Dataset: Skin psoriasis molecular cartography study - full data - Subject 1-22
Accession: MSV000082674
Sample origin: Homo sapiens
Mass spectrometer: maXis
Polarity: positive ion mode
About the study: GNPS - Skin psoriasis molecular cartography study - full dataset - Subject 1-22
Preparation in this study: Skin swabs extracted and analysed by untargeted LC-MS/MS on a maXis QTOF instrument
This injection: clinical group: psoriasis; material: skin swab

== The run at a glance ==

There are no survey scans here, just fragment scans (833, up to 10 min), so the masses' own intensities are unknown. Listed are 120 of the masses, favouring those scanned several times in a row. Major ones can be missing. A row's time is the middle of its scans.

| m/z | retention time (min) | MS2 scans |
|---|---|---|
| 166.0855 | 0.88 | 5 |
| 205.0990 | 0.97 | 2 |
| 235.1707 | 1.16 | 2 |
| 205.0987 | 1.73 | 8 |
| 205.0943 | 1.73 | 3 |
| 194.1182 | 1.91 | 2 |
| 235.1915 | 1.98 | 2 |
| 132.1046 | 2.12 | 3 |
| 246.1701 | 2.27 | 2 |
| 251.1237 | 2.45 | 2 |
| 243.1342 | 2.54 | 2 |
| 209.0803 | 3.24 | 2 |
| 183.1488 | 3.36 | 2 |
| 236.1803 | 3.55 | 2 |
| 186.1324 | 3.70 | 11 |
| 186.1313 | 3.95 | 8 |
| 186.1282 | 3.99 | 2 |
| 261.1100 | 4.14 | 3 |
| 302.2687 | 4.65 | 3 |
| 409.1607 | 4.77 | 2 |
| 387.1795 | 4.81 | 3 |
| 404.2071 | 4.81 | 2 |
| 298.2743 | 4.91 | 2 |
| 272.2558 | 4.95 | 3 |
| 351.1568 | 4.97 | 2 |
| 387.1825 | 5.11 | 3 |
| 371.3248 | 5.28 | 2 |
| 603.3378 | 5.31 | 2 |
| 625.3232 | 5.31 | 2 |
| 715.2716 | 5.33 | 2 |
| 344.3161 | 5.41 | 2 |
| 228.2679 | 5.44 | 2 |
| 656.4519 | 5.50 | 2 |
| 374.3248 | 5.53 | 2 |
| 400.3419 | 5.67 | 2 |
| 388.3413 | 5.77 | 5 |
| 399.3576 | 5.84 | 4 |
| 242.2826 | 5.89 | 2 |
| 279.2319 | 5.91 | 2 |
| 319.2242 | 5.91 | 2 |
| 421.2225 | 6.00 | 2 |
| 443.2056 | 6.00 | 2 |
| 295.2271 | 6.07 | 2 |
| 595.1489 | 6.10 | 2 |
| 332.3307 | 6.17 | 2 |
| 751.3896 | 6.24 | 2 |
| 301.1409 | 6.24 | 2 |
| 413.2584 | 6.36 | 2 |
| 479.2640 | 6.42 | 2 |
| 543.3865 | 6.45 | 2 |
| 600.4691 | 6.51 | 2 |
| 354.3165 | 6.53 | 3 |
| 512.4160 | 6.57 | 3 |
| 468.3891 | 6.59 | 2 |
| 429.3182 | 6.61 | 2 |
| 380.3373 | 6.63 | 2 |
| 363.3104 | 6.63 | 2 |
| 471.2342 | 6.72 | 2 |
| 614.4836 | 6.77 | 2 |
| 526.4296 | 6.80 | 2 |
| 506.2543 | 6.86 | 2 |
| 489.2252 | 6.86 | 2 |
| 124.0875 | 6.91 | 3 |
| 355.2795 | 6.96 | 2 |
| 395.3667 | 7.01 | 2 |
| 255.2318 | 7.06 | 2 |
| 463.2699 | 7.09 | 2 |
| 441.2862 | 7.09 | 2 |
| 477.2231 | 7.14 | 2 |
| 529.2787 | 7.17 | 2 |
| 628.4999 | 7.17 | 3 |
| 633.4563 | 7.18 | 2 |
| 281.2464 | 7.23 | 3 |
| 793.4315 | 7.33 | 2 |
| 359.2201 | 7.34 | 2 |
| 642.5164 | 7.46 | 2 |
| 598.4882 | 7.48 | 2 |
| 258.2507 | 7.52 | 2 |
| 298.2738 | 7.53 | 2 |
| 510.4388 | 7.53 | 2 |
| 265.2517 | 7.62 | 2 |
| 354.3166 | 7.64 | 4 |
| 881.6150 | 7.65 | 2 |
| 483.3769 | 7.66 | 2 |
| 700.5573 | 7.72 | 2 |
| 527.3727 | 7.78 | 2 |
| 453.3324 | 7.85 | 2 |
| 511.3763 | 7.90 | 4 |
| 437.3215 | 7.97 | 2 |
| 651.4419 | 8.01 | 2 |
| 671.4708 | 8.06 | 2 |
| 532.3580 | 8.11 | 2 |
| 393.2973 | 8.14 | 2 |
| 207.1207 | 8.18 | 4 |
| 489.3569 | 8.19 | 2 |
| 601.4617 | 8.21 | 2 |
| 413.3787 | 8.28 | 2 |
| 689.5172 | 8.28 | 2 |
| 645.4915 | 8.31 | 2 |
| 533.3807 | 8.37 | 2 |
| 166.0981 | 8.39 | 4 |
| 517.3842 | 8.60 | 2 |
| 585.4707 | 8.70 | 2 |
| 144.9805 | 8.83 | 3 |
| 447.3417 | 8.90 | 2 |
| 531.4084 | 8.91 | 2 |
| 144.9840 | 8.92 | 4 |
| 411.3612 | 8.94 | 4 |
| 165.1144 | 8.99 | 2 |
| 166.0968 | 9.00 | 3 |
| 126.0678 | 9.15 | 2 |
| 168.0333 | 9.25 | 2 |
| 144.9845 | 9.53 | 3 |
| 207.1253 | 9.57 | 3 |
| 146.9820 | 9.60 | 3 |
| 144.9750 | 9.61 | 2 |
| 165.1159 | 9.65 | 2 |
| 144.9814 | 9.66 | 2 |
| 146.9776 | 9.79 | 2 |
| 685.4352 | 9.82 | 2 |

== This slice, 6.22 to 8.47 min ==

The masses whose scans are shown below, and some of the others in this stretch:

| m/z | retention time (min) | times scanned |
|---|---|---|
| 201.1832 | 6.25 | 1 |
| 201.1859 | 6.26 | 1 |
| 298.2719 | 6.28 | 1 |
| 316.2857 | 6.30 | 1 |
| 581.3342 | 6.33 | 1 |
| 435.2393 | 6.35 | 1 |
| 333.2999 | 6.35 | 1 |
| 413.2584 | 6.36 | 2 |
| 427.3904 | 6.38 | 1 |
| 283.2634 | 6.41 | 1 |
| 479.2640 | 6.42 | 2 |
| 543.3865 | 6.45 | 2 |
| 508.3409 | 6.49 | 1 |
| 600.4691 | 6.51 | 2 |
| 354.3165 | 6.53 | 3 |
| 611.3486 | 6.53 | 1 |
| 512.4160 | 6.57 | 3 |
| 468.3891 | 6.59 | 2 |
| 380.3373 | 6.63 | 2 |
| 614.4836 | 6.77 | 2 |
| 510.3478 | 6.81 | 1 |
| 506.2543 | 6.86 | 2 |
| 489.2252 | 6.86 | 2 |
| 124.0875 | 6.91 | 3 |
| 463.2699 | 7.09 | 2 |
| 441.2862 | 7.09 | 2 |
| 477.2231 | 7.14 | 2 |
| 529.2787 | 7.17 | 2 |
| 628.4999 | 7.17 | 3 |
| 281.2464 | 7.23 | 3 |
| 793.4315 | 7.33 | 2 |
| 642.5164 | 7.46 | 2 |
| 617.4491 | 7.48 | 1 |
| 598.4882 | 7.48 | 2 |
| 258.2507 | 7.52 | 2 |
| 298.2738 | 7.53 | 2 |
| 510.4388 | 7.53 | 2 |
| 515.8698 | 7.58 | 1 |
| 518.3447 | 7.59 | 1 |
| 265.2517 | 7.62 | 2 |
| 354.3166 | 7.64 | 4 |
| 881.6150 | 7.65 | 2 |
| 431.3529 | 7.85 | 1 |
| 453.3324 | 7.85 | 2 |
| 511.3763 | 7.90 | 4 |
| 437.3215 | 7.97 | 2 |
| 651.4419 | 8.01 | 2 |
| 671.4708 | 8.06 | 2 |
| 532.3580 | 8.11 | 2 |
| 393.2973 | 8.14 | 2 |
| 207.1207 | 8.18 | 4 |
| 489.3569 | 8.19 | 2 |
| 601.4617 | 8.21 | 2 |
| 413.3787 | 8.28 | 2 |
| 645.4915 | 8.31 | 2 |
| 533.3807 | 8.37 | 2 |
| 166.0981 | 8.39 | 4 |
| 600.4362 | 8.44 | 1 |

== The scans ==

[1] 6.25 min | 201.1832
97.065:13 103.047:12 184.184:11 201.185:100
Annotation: Composition C12H25O2+; not identified further. A better scan would help confirm this.

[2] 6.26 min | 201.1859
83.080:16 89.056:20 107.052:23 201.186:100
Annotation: Composition C12H25O2+; not identified further. A better scan would help confirm this.

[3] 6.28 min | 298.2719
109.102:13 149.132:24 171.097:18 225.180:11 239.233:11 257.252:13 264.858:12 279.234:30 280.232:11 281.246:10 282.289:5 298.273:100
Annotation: Tentative composition C18H36NO2+. A better scan would help confirm this.

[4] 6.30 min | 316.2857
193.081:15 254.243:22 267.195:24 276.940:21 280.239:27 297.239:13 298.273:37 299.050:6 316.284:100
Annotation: Tentative composition C18H38NO3+.

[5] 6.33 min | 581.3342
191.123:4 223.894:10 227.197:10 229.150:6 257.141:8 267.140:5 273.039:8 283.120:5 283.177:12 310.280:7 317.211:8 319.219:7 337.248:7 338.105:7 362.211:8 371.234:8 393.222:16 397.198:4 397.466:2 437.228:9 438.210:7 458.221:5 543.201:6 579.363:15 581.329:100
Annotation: Tentative composition C29H50NaO10+. This ion alone may not settle the call.

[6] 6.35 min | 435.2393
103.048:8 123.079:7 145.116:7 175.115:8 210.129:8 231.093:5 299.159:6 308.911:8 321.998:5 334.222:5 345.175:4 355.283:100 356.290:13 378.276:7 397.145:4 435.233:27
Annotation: Tentative composition C19H40NaO7S+.
Possible structures for C19H40O7S [M+Na]+ (probability):
  2-[2-(2-tridecoxyethoxy)ethoxy]ethyl hydrogen sulfate, CCCCCCCCCCCCCOCCOCCOCCOS(=O)(=O)O, p=0.44
  something else, p=0.56
Peak formulas, by exact mass:
  123.079 C8H11O+
  175.115 C9H19OS+
  355.283 C19H40NaO4+ (SO3 lost)

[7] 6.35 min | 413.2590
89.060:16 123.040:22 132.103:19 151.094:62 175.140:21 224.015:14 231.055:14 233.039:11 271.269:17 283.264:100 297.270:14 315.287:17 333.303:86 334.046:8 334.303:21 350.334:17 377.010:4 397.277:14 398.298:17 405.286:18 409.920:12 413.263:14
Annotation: Tentative composition C19H41O7S+. A better scan would help confirm this.

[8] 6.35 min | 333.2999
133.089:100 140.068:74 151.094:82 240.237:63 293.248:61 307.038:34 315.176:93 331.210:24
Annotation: Tentative composition C19H41O4+. Much of the strong signal is not assigned to this ion.

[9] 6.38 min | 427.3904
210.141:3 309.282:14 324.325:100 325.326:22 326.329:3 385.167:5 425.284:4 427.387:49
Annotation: Tentatively carboxymethyl-dimethyl-[3-(octadecanoylamino)propyl]azanium, CCCCCCCCCCCCCCCCCC(=O)NCCC[N+](C)(C)CC(=O)[O-] or a related isomer (C25H50N2O3, [M+H]+). A better scan would help confirm this.
Peak formulas, by exact mass:
  324.325 C21H42NO+ (C4H9NO2 lost)
  427.387 C25H51N2O3+ (precursor)

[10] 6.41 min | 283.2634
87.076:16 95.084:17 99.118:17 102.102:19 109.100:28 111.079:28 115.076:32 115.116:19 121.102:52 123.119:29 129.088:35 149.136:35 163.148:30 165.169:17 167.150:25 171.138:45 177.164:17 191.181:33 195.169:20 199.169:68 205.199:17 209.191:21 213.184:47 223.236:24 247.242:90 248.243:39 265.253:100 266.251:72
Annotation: Precursor loses H2O to 265.253, 2 H2O to 247.242. By mass alone: 115.076 C6H11O2+. No confident formula. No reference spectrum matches.

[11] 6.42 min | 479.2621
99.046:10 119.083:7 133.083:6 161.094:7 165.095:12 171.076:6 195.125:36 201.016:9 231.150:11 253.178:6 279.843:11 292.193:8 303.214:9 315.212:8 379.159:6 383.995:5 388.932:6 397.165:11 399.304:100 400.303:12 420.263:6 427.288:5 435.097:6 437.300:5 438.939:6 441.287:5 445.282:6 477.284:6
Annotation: Tentative composition C21H44NaO8S+. A better scan would help confirm this.

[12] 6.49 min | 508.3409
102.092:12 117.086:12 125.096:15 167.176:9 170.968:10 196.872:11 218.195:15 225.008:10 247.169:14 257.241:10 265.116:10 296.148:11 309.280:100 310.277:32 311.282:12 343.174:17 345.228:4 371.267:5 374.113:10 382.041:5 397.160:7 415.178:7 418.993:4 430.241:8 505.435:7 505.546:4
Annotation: By mass alone: 102.092 C5H12NO+. Ranked ion formulas (unconfirmed): C25H51NO7P+ 0.18. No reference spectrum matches.

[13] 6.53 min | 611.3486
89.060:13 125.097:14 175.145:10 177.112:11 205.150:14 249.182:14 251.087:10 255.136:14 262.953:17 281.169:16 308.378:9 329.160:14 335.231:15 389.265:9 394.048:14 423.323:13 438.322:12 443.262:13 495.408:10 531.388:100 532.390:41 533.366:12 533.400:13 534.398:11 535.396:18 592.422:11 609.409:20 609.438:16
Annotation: By mass alone: 125.097 C8H13O+, 89.060 C4H9O2+. No confident formula. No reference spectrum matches.

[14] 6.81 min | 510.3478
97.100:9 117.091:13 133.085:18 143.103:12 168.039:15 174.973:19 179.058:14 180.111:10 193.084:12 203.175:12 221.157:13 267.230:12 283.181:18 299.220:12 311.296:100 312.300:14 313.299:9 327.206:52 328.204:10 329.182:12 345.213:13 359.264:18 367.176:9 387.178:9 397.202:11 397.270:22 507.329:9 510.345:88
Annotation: By mass alone: 168.039 C6H6N3O3+, 97.100 C7H13+. No confident formula. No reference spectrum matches.

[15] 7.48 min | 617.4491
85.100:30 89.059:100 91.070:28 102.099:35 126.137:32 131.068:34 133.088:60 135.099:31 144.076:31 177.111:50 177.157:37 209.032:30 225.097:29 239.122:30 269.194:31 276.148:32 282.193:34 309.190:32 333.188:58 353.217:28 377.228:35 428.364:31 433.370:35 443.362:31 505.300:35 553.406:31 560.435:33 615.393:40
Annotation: By mass alone: 144.076 C5H10N3O2+, 89.059 C4H9O2+. No confident formula. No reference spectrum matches.

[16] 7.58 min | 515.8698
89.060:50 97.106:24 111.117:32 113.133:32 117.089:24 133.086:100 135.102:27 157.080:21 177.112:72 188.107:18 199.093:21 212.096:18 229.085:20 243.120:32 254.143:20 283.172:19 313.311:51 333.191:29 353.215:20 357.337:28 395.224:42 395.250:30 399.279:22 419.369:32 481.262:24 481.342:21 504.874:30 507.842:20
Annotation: By mass alone: 135.102 C6H15O3+, 113.133 C8H17+, 111.117 C8H15+, 89.060 C4H9O2+. No confident formula. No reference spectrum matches.

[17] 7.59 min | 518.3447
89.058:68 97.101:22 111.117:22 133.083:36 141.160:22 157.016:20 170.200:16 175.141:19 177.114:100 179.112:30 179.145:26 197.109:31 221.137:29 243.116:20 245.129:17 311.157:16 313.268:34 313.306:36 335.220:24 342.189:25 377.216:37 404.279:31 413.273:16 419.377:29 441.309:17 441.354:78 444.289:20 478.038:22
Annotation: By mass alone: 111.117 C8H15+, 97.101 C7H13+. No confident formula. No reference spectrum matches.

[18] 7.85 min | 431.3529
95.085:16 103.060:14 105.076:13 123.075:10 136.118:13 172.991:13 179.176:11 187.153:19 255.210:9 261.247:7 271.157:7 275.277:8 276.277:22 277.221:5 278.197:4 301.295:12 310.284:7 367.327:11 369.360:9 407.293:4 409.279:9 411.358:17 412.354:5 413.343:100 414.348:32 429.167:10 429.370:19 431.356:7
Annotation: Tentative composition C28H47O3+. Much of the strong signal is not assigned to this ion.

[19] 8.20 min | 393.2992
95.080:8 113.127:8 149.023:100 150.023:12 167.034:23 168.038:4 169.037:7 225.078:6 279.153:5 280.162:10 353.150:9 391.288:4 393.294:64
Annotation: Tentative composition C22H42NaO4+. A better scan would help confirm this.

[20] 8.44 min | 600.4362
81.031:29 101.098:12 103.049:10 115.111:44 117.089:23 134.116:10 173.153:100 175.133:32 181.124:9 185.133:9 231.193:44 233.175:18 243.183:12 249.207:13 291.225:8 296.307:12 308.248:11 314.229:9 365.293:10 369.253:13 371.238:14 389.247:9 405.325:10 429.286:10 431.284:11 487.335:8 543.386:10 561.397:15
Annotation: By mass alone: 103.049 C3H7N2O2+. Ranked ion formulas (unconfirmed): C35H58N3O5+ 0.14. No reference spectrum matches.

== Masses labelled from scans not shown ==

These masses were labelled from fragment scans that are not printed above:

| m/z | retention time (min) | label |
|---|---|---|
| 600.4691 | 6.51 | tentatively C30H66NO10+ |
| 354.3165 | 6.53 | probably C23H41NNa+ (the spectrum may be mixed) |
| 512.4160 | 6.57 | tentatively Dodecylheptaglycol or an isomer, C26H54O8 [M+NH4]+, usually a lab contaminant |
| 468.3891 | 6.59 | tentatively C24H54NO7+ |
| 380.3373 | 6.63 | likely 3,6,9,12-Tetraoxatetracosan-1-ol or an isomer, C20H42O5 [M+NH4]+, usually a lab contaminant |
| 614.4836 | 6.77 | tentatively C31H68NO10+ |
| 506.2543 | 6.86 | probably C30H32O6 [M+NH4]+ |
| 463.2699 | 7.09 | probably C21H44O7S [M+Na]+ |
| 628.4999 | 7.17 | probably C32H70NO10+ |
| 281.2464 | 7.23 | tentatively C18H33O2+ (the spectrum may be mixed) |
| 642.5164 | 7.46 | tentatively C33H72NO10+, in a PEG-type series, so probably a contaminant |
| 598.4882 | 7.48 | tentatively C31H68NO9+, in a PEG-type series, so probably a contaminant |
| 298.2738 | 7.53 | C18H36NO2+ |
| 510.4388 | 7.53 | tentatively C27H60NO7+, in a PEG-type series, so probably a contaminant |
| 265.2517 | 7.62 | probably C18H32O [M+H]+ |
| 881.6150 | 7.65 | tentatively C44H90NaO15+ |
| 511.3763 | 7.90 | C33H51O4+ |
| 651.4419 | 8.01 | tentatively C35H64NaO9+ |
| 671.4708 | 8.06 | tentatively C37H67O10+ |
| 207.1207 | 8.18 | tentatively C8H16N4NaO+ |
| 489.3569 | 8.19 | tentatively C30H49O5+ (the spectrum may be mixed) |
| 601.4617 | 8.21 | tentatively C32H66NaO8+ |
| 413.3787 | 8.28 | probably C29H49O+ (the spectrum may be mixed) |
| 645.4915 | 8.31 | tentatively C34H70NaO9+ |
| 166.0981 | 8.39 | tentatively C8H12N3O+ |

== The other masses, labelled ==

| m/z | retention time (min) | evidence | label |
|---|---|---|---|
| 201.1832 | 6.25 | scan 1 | probably C12H25O2+ |
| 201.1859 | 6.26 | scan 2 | probably C12H25O2+ |
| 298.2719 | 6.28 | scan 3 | tentatively C18H36NO2+ |
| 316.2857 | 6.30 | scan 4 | tentatively C18H38NO3+ |
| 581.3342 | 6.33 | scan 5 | tentatively C29H50NaO10+ |
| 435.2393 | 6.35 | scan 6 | tentatively C19H40NaO7S+ |
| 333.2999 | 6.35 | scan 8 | tentatively C19H41O4+ (the spectrum may be mixed) |
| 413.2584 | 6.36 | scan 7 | tentatively C19H41O7S+ |
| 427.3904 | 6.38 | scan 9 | tentatively carboxymethyl-dimethyl-[3-(octadecanoylamino)propyl]azanium or an isomer, C25H50N2O3 [M+H]+, usually a lab contaminant |
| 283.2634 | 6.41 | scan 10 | unlabelled |
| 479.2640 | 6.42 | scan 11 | tentatively C21H44NaO8S+ |
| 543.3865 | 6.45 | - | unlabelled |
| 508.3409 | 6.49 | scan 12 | unlabelled |
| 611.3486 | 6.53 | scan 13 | unlabelled |
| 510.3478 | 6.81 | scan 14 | unlabelled |
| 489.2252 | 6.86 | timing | probably [M+H]+ of the molecule that gives 506.2543 (C30H32O6) |
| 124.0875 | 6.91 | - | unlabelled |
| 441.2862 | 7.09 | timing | probably [M+H]+ of the molecule that gives 463.2699 (C21H44O7S) |
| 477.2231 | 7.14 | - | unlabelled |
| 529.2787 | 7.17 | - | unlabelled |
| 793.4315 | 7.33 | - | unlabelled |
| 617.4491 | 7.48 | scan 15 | unlabelled |
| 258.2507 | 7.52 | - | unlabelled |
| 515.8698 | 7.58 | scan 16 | unlabelled |
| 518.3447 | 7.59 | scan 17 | unlabelled |
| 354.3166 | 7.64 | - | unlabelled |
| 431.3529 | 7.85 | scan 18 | tentatively C28H47O3+ (the spectrum may be mixed) |
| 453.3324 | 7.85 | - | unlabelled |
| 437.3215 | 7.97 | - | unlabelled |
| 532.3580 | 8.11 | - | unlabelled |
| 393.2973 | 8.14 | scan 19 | tentatively C22H42NaO4+ |
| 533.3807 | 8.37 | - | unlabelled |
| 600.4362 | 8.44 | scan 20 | unlabelled |

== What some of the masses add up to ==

- At 6.86 min, 2 masses probably come from one molecule, C30H32O6: 506.2543 [M+NH4]+ and 489.2252 [M+H]+.
- At 7.09 min, 2 masses probably come from one molecule, C21H44O7S: 463.2699 [M+Na]+ and 441.2862 [M+H]+.